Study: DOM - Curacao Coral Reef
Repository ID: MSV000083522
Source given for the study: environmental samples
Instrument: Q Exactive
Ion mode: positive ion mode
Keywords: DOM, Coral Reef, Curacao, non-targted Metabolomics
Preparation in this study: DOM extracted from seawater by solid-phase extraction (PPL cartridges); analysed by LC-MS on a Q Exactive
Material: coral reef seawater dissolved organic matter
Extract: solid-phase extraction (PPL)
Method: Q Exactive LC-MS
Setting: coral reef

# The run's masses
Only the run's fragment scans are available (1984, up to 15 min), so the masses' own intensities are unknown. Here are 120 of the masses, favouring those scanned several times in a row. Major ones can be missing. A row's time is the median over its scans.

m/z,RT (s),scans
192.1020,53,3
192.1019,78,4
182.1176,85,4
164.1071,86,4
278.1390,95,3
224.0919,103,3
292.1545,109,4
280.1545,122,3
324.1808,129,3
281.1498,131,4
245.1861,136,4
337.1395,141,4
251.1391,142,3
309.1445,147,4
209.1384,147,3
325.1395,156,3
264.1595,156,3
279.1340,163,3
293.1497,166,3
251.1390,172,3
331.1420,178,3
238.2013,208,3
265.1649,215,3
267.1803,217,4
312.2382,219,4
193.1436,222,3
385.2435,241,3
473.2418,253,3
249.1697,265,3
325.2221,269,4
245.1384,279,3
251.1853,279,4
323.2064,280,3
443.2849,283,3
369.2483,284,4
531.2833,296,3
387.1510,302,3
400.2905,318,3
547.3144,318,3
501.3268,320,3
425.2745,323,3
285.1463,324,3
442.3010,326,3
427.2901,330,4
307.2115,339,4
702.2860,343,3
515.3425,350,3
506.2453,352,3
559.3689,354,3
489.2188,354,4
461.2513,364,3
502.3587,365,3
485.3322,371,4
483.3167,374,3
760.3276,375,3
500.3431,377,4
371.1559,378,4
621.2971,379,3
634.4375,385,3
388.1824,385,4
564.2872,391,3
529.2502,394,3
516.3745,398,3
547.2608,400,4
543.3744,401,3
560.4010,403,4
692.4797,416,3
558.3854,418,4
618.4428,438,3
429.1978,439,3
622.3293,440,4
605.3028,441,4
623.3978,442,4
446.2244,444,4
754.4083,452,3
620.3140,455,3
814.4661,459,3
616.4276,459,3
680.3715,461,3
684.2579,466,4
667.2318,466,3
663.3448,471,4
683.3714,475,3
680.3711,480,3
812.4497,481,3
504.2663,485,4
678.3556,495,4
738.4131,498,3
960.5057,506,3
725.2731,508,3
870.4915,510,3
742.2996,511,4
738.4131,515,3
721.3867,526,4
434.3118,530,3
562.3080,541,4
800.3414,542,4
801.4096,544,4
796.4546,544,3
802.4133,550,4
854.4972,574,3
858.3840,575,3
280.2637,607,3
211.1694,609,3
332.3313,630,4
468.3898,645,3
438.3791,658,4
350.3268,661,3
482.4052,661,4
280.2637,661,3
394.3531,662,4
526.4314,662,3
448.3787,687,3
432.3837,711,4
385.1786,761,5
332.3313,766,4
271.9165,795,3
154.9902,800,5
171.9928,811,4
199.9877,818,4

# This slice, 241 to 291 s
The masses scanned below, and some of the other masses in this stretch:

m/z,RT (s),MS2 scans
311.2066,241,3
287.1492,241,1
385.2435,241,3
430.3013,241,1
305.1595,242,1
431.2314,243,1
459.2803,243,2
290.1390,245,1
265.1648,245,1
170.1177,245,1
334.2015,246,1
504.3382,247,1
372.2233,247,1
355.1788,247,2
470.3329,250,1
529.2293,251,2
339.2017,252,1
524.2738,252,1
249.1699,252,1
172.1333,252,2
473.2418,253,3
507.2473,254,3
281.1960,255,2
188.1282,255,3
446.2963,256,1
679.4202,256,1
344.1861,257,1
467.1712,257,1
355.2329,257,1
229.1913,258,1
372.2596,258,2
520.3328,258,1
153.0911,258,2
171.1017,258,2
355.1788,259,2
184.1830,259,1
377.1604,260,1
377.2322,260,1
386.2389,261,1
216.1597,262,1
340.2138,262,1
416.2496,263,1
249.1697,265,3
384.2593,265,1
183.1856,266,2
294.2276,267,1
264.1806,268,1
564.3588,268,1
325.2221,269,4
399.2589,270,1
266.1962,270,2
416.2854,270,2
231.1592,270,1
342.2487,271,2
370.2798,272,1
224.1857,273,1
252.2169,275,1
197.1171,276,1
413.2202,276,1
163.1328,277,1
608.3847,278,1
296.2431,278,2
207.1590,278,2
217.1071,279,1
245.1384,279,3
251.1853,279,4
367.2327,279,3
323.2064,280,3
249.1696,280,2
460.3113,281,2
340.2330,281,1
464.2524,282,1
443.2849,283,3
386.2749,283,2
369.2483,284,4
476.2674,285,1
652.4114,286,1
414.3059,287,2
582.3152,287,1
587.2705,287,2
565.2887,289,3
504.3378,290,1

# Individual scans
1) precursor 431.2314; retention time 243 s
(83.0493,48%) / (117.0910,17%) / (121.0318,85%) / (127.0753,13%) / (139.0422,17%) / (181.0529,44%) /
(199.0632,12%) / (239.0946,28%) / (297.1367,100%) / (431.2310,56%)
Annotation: Fragments with one fitting formula: 127.0753 C7H11O2+, 117.0910 C6H13O2+, 83.0493 C5H7O+. Candidate ion formulas, none certain: C18H39O9S+ 0.23. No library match.

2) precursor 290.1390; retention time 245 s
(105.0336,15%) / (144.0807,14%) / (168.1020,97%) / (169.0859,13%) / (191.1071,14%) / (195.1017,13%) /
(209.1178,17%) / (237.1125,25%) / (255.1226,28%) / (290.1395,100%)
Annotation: Ion C16H20NO4+, likely [M+H]+ of C16H19NO4; structure open. (p = 0.98).
Peak formulas, by exact mass: 105.0336 C7H5O+; 144.0807 C10H10N+; 168.1020 C9H14NO2+; 169.0859 C9H13O3+; 191.1071 C12H15O2+; 195.1017 C11H15O3+; 209.1178 C12H17O3+; 237.1125 C13H17O4+; 290.1395 C16H20NO4+ (precursor)
Ranked candidates for C16H19NO4 [M+H]+: 22% Benzoylecgonine, CN1C2CCC1C(C(=O)O)C(OC(=O)c1ccccc1)C2; 78% something else

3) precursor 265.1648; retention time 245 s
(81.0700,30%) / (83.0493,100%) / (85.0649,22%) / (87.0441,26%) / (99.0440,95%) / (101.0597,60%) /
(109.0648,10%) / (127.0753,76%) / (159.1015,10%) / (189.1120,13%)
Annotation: Ion C12H25O6+, likely [M+H]+ of C12H24O6; structure open. (p = 0.79).
Peak formulas, by exact mass: 81.0700 C6H9+; 83.0493 C5H7O+; 85.0649 C5H9O+; 87.0441 C4H7O2+; 99.0440 C5H7O2+; 101.0597 C5H9O2+; 109.0648 C7H9O+; 127.0753 C7H11O2+; 159.1015 C8H15O3+; 189.1120 C9H17O4+

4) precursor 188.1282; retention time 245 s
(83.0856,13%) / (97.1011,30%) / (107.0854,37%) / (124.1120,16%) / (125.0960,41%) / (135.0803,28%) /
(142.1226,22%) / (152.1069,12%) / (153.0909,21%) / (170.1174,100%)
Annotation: [M+H]+ of C9H17NO3; best candidate, uncertain: 9-amino-9-oxononanoic acid, NC(=O)CCCCCCCC(=O)O. (p = 0.53).
Peak formulas, by exact mass: 83.0856 C6H11+; 97.1011 C7H13+; 107.0854 C8H11+; 124.1120 C8H14N+; 125.0960 C8H13O+; 135.0803 C9H11O+; 142.1226 C8H16NO+; 152.1069 C9H14NO+; 153.0909 C9H13O2+; 170.1174 C9H16NO2+
Ranked candidates for C9H17NO3 [M+H]+: 53% 9-amino-9-oxononanoic acid, NC(=O)CCCCCCCC(=O)O; 7% 8-amino-7-oxononanoic acid, CC(N)C(=O)CCCCCC(=O)O; 5% 8-amino-2-methyl-8-oxooctanoic acid, CC(CCCCCC(N)=O)C(=O)O; 35% something else

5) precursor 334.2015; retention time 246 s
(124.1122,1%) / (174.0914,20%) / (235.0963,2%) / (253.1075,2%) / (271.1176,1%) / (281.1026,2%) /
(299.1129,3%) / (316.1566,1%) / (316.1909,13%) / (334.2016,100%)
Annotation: Ion C19H28NO4+, likely [M+H]+ of C19H27NO4; structure open. (p = 0.79).
Peak formulas, by exact mass: 124.1122 C8H14N+; 174.0914 C11H12NO+; 235.0963 C13H15O4+; 316.1909 C19H26NO3+; 334.2016 C19H28NO4+ (precursor)

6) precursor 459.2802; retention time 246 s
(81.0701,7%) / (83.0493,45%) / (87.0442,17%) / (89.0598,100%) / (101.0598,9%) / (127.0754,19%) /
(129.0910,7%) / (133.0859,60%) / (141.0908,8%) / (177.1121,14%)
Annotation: The ion is C20H43O11+. (p = 0.94). Class: Organooxygen compounds.
Peak formulas, by exact mass: 81.0701 C6H9+; 83.0493 C5H7O+; 87.0442 C4H7O2+; 89.0598 C4H9O2+; 101.0598 C5H9O2+; 127.0754 C7H11O2+; 129.0910 C7H13O2+; 133.0859 C6H13O3+; 141.0908 C8H13O2+; 177.1121 C8H17O4+

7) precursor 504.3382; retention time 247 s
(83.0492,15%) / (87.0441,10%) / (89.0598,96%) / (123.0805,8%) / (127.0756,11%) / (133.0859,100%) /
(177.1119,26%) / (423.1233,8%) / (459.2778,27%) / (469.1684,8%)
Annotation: [M+NH4]+ of C22H46O11; best candidate, uncertain: CCOCCOCCOCCOCCOCCOCCOCCOCCOCCOCCO. (p = 0.58).
Peak formulas, by exact mass: 83.0492 C5H7O+; 87.0441 C4H7O2+; 89.0598 C4H9O2+; 123.0805 C8H11O+; 127.0756 C7H11O2+; 133.0859 C6H13O3+; 177.1119 C8H17O4+
Ranked candidates for C22H46O11 [M+NH4]+: 58% CCOCCOCCOCCOCCOCCOCCOCCOCCOCCOCCO; 3% OCCOCCOCCOCCOCCCCOCCOCCOCCOCCOCCO; 39% something else

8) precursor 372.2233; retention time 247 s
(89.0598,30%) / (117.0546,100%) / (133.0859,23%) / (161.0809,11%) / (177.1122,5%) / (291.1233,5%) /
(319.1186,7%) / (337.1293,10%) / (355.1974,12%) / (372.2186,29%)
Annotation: [M+NH4]+ of C15H30O9; a weak lead is COC(=O)COCCOCCOCCOCCOCCOCCO or something close to it. (p = 0.52).
Peak formulas, by exact mass: 89.0598 C4H9O2+; 117.0546 C5H9O3+; 133.0859 C6H13O3+; 161.0809 C7H13O4+; 177.1122 C8H17O4+; 355.1974 C15H31O9+; 372.2186 C15H34NO9+ (precursor)
Ranked candidates for C15H30O9 [M+NH4]+: 17% COC(=O)COCCOCCOCCOCCOCCOCCO; 4% O=C(O)CCOCCOCCOCCOCCOCCOCCO; 79% something else

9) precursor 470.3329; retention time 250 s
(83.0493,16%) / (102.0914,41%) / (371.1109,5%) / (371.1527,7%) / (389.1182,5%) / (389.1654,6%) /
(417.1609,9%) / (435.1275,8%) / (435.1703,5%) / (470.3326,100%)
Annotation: Fragments with one fitting formula: 102.0914 C5H12NO+, 83.0493 C5H7O+. Candidate ion formulas, none certain: C22H48NO9+ 0.18. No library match.

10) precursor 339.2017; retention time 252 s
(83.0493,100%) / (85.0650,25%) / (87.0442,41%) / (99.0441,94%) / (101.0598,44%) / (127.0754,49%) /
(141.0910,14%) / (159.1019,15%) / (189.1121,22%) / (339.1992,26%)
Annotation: Ion C15H31O8+, likely [M+H]+ of C15H30O8; structure open. (p = 0.83).
Peak formulas, by exact mass: 83.0493 C5H7O+; 85.0650 C5H9O+; 87.0442 C4H7O2+; 99.0441 C5H7O2+; 101.0598 C5H9O2+; 127.0754 C7H11O2+; 141.0910 C8H13O2+; 159.1019 C8H15O3+; 189.1121 C9H17O4+; 339.1992 C15H31O8+ (precursor)

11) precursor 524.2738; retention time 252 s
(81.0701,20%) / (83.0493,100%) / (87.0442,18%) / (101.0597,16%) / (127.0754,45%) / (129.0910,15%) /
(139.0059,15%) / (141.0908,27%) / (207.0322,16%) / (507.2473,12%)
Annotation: Ion formula probably C20H46NO12S+. (p = 0.88).
Peak formulas, by exact mass: 81.0701 C6H9+; 83.0493 C5H7O+; 87.0442 C4H7O2+; 101.0597 C5H9O2+; 127.0754 C7H11O2+; 129.0910 C7H13O2+; 139.0059 C3H7O4S+; 141.0908 C8H13O2+; 207.0322 C7H11O5S+; 507.2473 C20H43O12S+

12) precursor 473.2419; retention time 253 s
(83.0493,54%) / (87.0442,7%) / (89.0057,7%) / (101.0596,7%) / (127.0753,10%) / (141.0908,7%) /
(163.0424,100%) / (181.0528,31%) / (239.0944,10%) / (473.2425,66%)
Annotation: Fragments with one fitting formula: 141.0908 C8H13O2+, 127.0753 C7H11O2+, 101.0596 C5H9O2+, 87.0442 C4H7O2+, 83.0493 C5H7O+. Candidate ion formulas, none certain: C20H41O10S+ 0.17. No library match.

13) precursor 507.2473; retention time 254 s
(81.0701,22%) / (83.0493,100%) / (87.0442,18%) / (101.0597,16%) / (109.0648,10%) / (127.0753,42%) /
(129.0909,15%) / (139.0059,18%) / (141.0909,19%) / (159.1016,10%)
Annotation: Ion formula probably C20H43O12S+. This ion alone may not settle the call. (p = 0.82).
Peak formulas, by exact mass: 81.0701 C6H9+; 83.0493 C5H7O+; 87.0442 C4H7O2+; 101.0597 C5H9O2+; 109.0648 C7H9O+; 127.0753 C7H11O2+; 129.0909 C7H13O2+; 139.0059 C3H7O4S+; 141.0909 C8H13O2+; 159.1016 C8H15O3+

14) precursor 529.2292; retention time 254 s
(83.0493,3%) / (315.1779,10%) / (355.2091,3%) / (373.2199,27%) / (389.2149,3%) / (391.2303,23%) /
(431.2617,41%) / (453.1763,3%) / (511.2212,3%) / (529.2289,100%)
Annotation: Ion formula probably C20H42NaO12S+. This ion alone may not settle the call. (p = 0.86).
Peak formulas, by exact mass: 83.0493 C5H7O+; 315.1779 C14H28NaO6+; 373.2199 C17H34NaO7+; 389.2149 C17H34NaO8+; 391.2303 C17H36NaO8+; 431.2617 C20H40NaO8+; 453.1763 C17H34NaO10S+; 529.2289 C20H42NaO12S+ (precursor)

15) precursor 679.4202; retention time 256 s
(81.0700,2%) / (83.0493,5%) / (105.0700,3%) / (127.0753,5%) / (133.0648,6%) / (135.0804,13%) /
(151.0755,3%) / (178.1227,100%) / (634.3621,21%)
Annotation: Neutral losses: C2H7N to 634.3621. Fragments with one fitting formula: 135.0804 C9H11O+, 127.0753 C7H11O2+, 83.0493 C5H7O+. No confident formula. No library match.

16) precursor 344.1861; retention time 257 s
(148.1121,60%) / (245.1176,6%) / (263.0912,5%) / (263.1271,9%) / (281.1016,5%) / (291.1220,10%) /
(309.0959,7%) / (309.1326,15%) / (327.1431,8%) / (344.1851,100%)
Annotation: Ion formula probably C20H26NO4+. (p = 0.85).
Peak formulas, by exact mass: 148.1121 C10H14N+; 245.1176 C15H17O3+; 263.1271 C15H19O4+; 344.1851 C20H26NO4+ (precursor)

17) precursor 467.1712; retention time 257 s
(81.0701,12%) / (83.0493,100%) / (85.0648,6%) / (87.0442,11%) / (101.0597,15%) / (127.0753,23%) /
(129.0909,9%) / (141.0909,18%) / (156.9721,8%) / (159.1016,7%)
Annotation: Fragments with one fitting formula: 159.1016 C8H15O3+, 141.0909 C8H13O2+, 129.0909 C7H13O2+, 127.0753 C7H11O2+, 101.0597 C5H9O2+, 87.0442 C4H7O2+, 85.0648 C5H9O+, 83.0493 C5H7O+, 81.0701 C6H9+. Candidate ion formulas, none certain: C21H32NaO8S+ 0.20. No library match.

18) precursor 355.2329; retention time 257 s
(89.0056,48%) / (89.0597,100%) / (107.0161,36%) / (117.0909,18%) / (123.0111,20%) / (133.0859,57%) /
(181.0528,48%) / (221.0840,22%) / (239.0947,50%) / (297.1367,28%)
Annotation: Ion C16H35O8+, likely [M+H]+ of C16H34O8; structure open.

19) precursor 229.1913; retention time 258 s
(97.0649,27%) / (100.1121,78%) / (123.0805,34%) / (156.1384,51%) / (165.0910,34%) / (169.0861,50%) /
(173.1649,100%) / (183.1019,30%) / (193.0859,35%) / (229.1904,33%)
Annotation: [M+H]+ of C12H24N2O2; best candidate, uncertain: N-[6-(propanoylamino)hexyl]propanamide, CCC(=O)NCCCCCCNC(=O)CC. (p = 0.51).
Peak formulas, by exact mass: 97.0649 C6H9O+; 100.1121 C6H14N+; 123.0805 C8H11O+; 156.1384 C9H18NO+; 173.1649 C9H21N2O+; 229.1904 C12H25N2O2+ (precursor)
Ranked candidates for C12H24N2O2 [M+H]+: 51% N-[6-(propanoylamino)hexyl]propanamide, CCC(=O)NCCCCCCNC(=O)CC; 49% something else

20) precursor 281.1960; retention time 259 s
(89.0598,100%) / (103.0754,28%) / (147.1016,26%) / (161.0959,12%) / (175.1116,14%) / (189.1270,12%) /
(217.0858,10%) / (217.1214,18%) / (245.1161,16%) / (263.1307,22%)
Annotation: Ion C13H29O6+, likely [M+H]+ of C13H28O6; structure open. This scan alone may not settle the call. (p = 0.84).
Peak formulas, by exact mass: 89.0598 C4H9O2+; 103.0754 C5H11O2+; 147.1016 C7H15O3+

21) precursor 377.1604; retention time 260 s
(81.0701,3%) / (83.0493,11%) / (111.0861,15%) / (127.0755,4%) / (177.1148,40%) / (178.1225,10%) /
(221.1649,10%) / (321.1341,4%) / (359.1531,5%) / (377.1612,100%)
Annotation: Ion formula probably C20H25O7+. May be an in-source fragment.

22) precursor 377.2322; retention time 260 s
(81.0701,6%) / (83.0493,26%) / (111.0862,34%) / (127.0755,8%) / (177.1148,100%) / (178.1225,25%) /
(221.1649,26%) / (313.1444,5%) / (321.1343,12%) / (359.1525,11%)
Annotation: Fragments with one fitting formula: 127.0755 C7H11O2+, 83.0493 C5H7O+, 81.0701 C6H9+. No confident formula. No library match.

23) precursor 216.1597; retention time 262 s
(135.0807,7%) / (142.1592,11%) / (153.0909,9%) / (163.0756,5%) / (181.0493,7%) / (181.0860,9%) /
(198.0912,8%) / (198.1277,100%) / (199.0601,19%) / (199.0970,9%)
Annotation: The ion is C11H22NO3+. This scan alone may not settle the call. Much of the strong signal is not assigned to this ion.

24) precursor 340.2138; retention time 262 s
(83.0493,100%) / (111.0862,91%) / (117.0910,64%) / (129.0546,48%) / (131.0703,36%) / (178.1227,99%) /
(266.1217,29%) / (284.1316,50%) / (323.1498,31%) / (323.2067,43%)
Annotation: Fragments with one fitting formula: 131.0703 C6H11O3+, 129.0546 C6H9O3+, 117.0910 C6H13O2+, 83.0493 C5H7O+. No confident formula. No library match.

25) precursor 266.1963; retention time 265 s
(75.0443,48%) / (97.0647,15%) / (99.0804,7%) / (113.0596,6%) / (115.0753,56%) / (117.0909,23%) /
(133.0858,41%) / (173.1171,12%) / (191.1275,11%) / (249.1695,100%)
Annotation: Ion C12H28NO5+, likely [M+NH4]+ of C12H24O5; structure open. (p = 0.97).
Peak formulas, by exact mass: 75.0443 C3H7O2+; 97.0647 C6H9O+; 99.0804 C6H11O+; 113.0596 C6H9O2+; 115.0753 C6H11O2+; 117.0909 C6H13O2+; 133.0858 C6H13O3+; 173.1171 C9H17O3+; 191.1275 C9H19O4+; 249.1695 C12H25O5+

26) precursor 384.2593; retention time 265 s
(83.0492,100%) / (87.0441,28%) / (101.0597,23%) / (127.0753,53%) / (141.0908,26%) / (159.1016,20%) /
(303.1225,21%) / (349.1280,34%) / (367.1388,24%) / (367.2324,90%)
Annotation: Ion C17H38NO8+, likely [M+NH4]+ of C17H34O8; structure open. (p = 0.97).
Peak formulas, by exact mass: 83.0492 C5H7O+; 87.0441 C4H7O2+; 101.0597 C5H9O2+; 127.0753 C7H11O2+; 141.0908 C8H13O2+; 159.1016 C8H15O3+; 367.2324 C17H35O8+

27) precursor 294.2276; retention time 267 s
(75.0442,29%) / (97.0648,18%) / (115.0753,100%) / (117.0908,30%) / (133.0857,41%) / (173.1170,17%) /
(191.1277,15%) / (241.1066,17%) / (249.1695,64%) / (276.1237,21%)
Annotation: The ion is C14H32NO5+. (p = 0.99).
Peak formulas, by exact mass: 75.0442 C3H7O2+; 97.0648 C6H9O+; 115.0753 C6H11O2+; 117.0908 C6H13O2+; 133.0857 C6H13O3+; 191.1277 C9H19O4+; 249.1695 C12H25O5+

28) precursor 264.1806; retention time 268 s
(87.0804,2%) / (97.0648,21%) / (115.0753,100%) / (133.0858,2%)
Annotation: Ion C12H26NO5+, likely [M+NH4]+ of C12H22O5; structure open. (p = 0.96).
Peak formulas, by exact mass: 97.0648 C6H9O+; 115.0753 C6H11O2+

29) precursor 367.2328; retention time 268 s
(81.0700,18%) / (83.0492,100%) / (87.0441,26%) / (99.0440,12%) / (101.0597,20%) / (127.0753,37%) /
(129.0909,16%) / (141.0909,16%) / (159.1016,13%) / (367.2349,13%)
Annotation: Ion C17H35O8+, likely [M+H]+ of C17H34O8; structure open. (p = 0.82).
Peak formulas, by exact mass: 81.0700 C6H9+; 83.0492 C5H7O+; 87.0441 C4H7O2+; 99.0440 C5H7O2+; 101.0597 C5H9O2+; 127.0753 C7H11O2+; 129.0909 C7H13O2+; 141.0909 C8H13O2+; 159.1016 C8H15O3+; 367.2349 C17H35O8+ (precursor)

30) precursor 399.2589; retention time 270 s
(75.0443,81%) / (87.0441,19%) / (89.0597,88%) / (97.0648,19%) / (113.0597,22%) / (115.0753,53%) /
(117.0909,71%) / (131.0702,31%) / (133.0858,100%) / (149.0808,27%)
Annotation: Ion C18H39O9+, likely [M+H]+ of C18H38O9; structure open. (p = 0.96).
Peak formulas, by exact mass: 75.0443 C3H7O2+; 87.0441 C4H7O2+; 89.0597 C4H9O2+; 97.0648 C6H9O+; 113.0597 C6H9O2+; 115.0753 C6H11O2+; 117.0909 C6H13O2+; 131.0702 C6H11O3+; 133.0858 C6H13O3+; 149.0808 C6H13O4+

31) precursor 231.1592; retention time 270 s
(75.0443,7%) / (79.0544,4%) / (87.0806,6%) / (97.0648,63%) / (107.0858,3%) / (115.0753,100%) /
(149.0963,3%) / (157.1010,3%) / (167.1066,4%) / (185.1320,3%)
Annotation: The ion is C12H23O4+. (p = 1.00).
Peak formulas, by exact mass: 75.0443 C3H7O2+; 79.0544 C6H7+; 87.0806 C5H11O+; 97.0648 C6H9O+; 115.0753 C6H11O2+

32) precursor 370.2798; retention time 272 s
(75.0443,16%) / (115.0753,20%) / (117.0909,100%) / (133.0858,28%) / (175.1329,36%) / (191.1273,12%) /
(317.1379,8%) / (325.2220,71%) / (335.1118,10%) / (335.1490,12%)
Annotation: Ion C17H40NO7+, likely [M+NH4]+ of C17H36O7; structure open. (p = 0.92).
Peak formulas, by exact mass: 75.0443 C3H7O2+; 115.0753 C6H11O2+; 117.0909 C6H13O2+; 133.0858 C6H13O3+; 175.1329 C9H19O3+; 191.1273 C9H19O4+; 325.2220 C15H33O7+

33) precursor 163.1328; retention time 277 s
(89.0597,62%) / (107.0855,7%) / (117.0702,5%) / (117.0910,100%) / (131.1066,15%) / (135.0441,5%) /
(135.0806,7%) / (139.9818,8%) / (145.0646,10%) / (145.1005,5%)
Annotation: Ion C8H19O3+, likely [M+H]+ of C8H18O3; structure open. (p = 0.99).
Peak formulas, by exact mass: 89.0597 C4H9O2+; 117.0910 C6H13O2+; 131.1066 C7H15O2+
Ranked candidates for C8H18O3 [M+H]+: 31% Diethylene glycol diethyl ether, CCOCCOCCOCC; 12% 2,2-diethoxy-1-methoxypropane, CCOC(C)(COC)OCC; 5% 1,1,2-triethoxyethane, CCOCC(OCC)OCC; 3% 1,1-diethoxy-3-methoxypropane, CCOC(CCOC)OCC; 3% 1,1-diethoxy-2-methoxypropane, CCOC(OCC)C(C)OC; 46% something else

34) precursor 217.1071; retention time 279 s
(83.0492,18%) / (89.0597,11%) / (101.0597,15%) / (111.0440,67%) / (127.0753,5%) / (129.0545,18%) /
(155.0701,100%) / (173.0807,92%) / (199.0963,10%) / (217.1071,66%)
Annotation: [M+H]+ of C10H16O5; best candidate, uncertain: Lactone G (AA-DEG), O=C1CCCCC(=O)OCCOCCO1. (p = 0.63).
Peak formulas, by exact mass: 83.0492 C5H7O+; 89.0597 C4H9O2+; 101.0597 C5H9O2+; 111.0440 C6H7O2+; 127.0753 C7H11O2+; 129.0545 C6H9O3+; 155.0701 C8H11O3+; 173.0807 C8H13O4+; 199.0963 C10H15O4+; 217.1071 C10H17O5+ (precursor)
Ranked candidates for C10H16O5 [M+H]+: 63% Lactone G (AA-DEG), O=C1CCCCC(=O)OCCOCCO1; 37% something else

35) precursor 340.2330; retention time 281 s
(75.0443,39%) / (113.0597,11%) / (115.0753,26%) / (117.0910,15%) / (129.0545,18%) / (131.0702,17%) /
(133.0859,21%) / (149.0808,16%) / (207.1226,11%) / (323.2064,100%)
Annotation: Ion C15H34NO7+, likely [M+NH4]+ of C15H30O7; structure open. (p = 0.98).
Peak formulas, by exact mass: 75.0443 C3H7O2+; 113.0597 C6H9O2+; 115.0753 C6H11O2+; 117.0910 C6H13O2+; 129.0545 C6H9O3+; 131.0702 C6H11O3+; 133.0859 C6H13O3+; 149.0808 C6H13O4+; 207.1226 C9H19O5+; 323.2064 C15H31O7+

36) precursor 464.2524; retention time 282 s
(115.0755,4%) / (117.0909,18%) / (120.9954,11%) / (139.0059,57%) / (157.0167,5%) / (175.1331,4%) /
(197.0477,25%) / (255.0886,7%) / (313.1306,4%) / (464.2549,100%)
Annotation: Ion C18H42NO10S+, likely [M+NH4]+ of C18H38O10S; structure open. (p = 0.94).
Peak formulas, by exact mass: 115.0755 C6H11O2+; 117.0909 C6H13O2+; 120.9954 C3H5O3S+; 139.0059 C3H7O4S+; 157.0167 C3H9O5S+; 175.1331 C9H19O3+; 197.0477 C6H13O5S+; 464.2549 C18H42NO10S+ (precursor)

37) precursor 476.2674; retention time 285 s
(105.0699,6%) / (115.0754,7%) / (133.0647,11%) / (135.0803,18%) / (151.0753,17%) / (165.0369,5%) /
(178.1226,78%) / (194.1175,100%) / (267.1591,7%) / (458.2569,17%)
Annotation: Level 4: C23H41NO7S | [M+H]+.
Peak formulas, by exact mass: 105.0699 C8H9+; 115.0754 C6H11O2+; 133.0647 C9H9O+; 135.0803 C9H11O+; 151.0753 C9H11O2+; 165.0369 C9H9OS+; 178.1226 C11H16NO+; 194.1175 C11H16NO2+; 267.1591 C15H23O4+; 458.2569 C23H40NO6S+

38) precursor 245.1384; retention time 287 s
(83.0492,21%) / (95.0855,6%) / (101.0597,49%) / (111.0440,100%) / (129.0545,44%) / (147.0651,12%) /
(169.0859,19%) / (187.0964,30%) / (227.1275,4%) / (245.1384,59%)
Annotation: The ion is C12H21O5+. (p = 0.99).
Peak formulas, by exact mass: 83.0492 C5H7O+; 95.0855 C7H11+; 101.0597 C5H9O2+; 111.0440 C6H7O2+; 129.0545 C6H9O3+; 147.0651 C6H11O4+; 169.0859 C9H13O3+; 187.0964 C9H15O4+; 227.1275 C12H19O4+; 245.1384 C12H21O5+ (precursor)

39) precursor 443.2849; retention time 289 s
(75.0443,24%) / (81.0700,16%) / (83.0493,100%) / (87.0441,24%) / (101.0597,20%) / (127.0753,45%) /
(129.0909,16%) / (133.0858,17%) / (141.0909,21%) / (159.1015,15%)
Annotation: Ion formula probably C20H43O10+. (p = 0.61).
Peak formulas, by exact mass: 75.0443 C3H7O2+; 81.0700 C6H9+; 83.0493 C5H7O+; 87.0441 C4H7O2+; 101.0597 C5H9O2+; 127.0753 C7H11O2+; 129.0909 C7H13O2+; 133.0858 C6H13O3+; 141.0909 C8H13O2+; 159.1015 C8H15O3+

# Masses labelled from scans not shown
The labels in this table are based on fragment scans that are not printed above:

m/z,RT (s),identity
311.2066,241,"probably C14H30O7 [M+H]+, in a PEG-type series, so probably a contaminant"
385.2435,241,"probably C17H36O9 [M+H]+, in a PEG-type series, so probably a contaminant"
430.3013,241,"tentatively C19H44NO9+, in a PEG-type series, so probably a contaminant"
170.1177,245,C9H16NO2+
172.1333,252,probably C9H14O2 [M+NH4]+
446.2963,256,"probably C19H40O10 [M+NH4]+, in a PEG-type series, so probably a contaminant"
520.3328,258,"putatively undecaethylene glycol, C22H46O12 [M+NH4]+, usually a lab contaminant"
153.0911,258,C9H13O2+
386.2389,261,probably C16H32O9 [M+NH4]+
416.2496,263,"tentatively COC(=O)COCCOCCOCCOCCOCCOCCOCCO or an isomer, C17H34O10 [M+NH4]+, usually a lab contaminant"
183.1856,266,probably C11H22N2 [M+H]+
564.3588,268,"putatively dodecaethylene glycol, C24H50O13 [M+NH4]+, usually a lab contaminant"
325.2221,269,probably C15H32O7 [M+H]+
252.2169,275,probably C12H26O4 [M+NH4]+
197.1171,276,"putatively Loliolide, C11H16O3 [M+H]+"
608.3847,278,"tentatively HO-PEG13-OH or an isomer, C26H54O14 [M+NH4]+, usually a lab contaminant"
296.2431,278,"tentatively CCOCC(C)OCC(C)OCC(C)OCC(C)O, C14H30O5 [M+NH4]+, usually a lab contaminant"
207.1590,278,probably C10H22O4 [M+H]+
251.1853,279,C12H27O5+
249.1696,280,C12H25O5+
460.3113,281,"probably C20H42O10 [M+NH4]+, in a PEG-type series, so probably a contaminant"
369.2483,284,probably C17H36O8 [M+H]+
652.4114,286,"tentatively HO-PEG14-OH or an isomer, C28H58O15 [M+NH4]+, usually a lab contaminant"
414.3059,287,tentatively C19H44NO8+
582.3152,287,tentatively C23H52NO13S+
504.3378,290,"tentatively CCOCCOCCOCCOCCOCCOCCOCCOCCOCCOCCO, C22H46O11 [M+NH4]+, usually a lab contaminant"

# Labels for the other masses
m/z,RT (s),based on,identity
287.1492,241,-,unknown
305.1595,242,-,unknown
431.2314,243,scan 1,unknown
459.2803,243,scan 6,"C20H43O11+, in a PEG-type series, so probably a contaminant"
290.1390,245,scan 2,probably C16H19NO4 [M+H]+
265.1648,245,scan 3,probably C12H24O6 [M+H]+
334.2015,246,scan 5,probably C19H27NO4 [M+H]+
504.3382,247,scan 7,"tentatively CCOCCOCCOCCOCCOCCOCCOCCOCCOCCOCCO, C22H46O11 [M+NH4]+, usually a lab contaminant"
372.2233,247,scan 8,"tentatively COC(=O)COCCOCCOCCOCCOCCOCCO or an isomer, C15H30O9 [M+NH4]+, usually a lab contaminant"
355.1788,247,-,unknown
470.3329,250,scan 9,unknown
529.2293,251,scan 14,tentatively C20H42NaO12S+
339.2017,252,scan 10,probably C15H30O8 [M+H]+
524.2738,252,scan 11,tentatively C20H46NO12S+
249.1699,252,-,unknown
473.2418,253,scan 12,unknown
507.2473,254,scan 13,tentatively C20H43O12S+
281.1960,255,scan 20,probably C13H28O6 [M+H]+
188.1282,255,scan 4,"tentatively 9-amino-9-oxononanoic acid, C9H17NO3 [M+H]+"
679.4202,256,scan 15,unknown
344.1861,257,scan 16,tentatively C20H26NO4+
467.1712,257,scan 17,unknown
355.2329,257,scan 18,"probably C16H34O8 [M+H]+, in a PEG-type series, so probably a contaminant"
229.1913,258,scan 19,"tentatively N-[6-(propanoylamino)hexyl]propanamide, C12H24N2O2 [M+H]+"
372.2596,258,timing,"probably [M+NH4]+ of the molecule that gives 355.2329 (C16H34O8), in a PEG-type series, so probably a contaminant"
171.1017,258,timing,probably [M+H-NH3]+ of the molecule that gives 188.1282 (tentatively 9-amino-9-oxononanoic acid)
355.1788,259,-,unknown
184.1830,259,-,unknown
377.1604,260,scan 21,tentatively C20H25O7+
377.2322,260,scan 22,unknown
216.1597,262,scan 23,probably C11H22NO3+ (the spectrum may be mixed)
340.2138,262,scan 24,unknown
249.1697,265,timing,probably [M+H]+ of the molecule that gives 266.1962 (C12H24O5)
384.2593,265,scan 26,probably C17H34O8 [M+NH4]+
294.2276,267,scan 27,C14H32NO5+
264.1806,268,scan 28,probably C12H22O5 [M+NH4]+
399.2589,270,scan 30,"probably C18H38O9 [M+H]+, in a PEG-type series, so probably a contaminant"
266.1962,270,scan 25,probably C12H24O5 [M+NH4]+
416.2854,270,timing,"probably [M+NH4]+ of the molecule that gives 399.2589 (C18H38O9), in a PEG-type series, so probably a contaminant"
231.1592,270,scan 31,C12H23O4+
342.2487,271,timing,probably [M+NH4]+ of the molecule that gives 325.2221 (C15H32O7)
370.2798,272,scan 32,probably C17H36O7 [M+NH4]+
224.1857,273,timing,probably [M+NH4]+ of the molecule that gives 207.1590 (C10H22O4)
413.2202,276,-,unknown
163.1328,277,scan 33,probably C8H18O3 [M+H]+
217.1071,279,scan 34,"tentatively Lactone G (AA-DEG), C10H16O5 [M+H]+, usually a lab contaminant"
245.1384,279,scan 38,C12H21O5+
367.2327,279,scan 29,probably C17H34O8 [M+H]+
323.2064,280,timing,probably [M+H]+ of the molecule that gives 340.2330 (C15H30O7)
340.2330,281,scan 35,probably C15H30O7 [M+NH4]+
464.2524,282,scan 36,probably C18H38O10S [M+NH4]+
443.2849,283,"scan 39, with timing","probably [M+H]+ of the molecule that gives 460.3113 (C20H42O10), in a PEG-type series, so probably a contaminant"
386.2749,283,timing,probably [M+NH4]+ of the molecule that gives 369.2483 (C17H36O8)
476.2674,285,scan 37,probably C23H41NO7S [M+H]+
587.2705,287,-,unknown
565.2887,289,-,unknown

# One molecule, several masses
- At 255 s, 2 masses probably come from one molecule, tentatively 9-amino-9-oxononanoic acid (C9H17NO3): 188.1282 [M+H]+ and 171.1017 [M+H-NH3]+.
- At 257 s, 2 masses probably come from one molecule, C16H34O8, in a PEG-type series, so probably a contaminant: 355.2329 [M+H]+ and 372.2596 [M+NH4]+.
- At 269 s, 2 masses probably come from one molecule, C15H32O7: 325.2221 [M+H]+ and 342.2487 [M+NH4]+.
- At 270 s, 2 masses probably come from one molecule, C18H38O9, in a PEG-type series, so probably a contaminant: 399.2589 [M+H]+ and 416.2854 [M+NH4]+.
- At 270 s, 2 masses probably come from one molecule, C12H24O5: 266.1962 [M+NH4]+ and 249.1697 [M+H]+.
- At 278 s, 2 masses probably come from one molecule, C10H22O4: 207.1590 [M+H]+ and 224.1857 [M+NH4]+.
- At 281 s, 2 masses probably come from one molecule, C20H42O10, in a PEG-type series, so probably a contaminant: 460.3113 [M+NH4]+ and 443.2849 [M+H]+.
- At 281 s, 2 masses probably come from one molecule, C15H30O7: 340.2330 [M+NH4]+ and 323.2064 [M+H]+.
- At 284 s, 2 masses probably come from one molecule, C17H36O8: 369.2483 [M+H]+ and 386.2749 [M+NH4]+.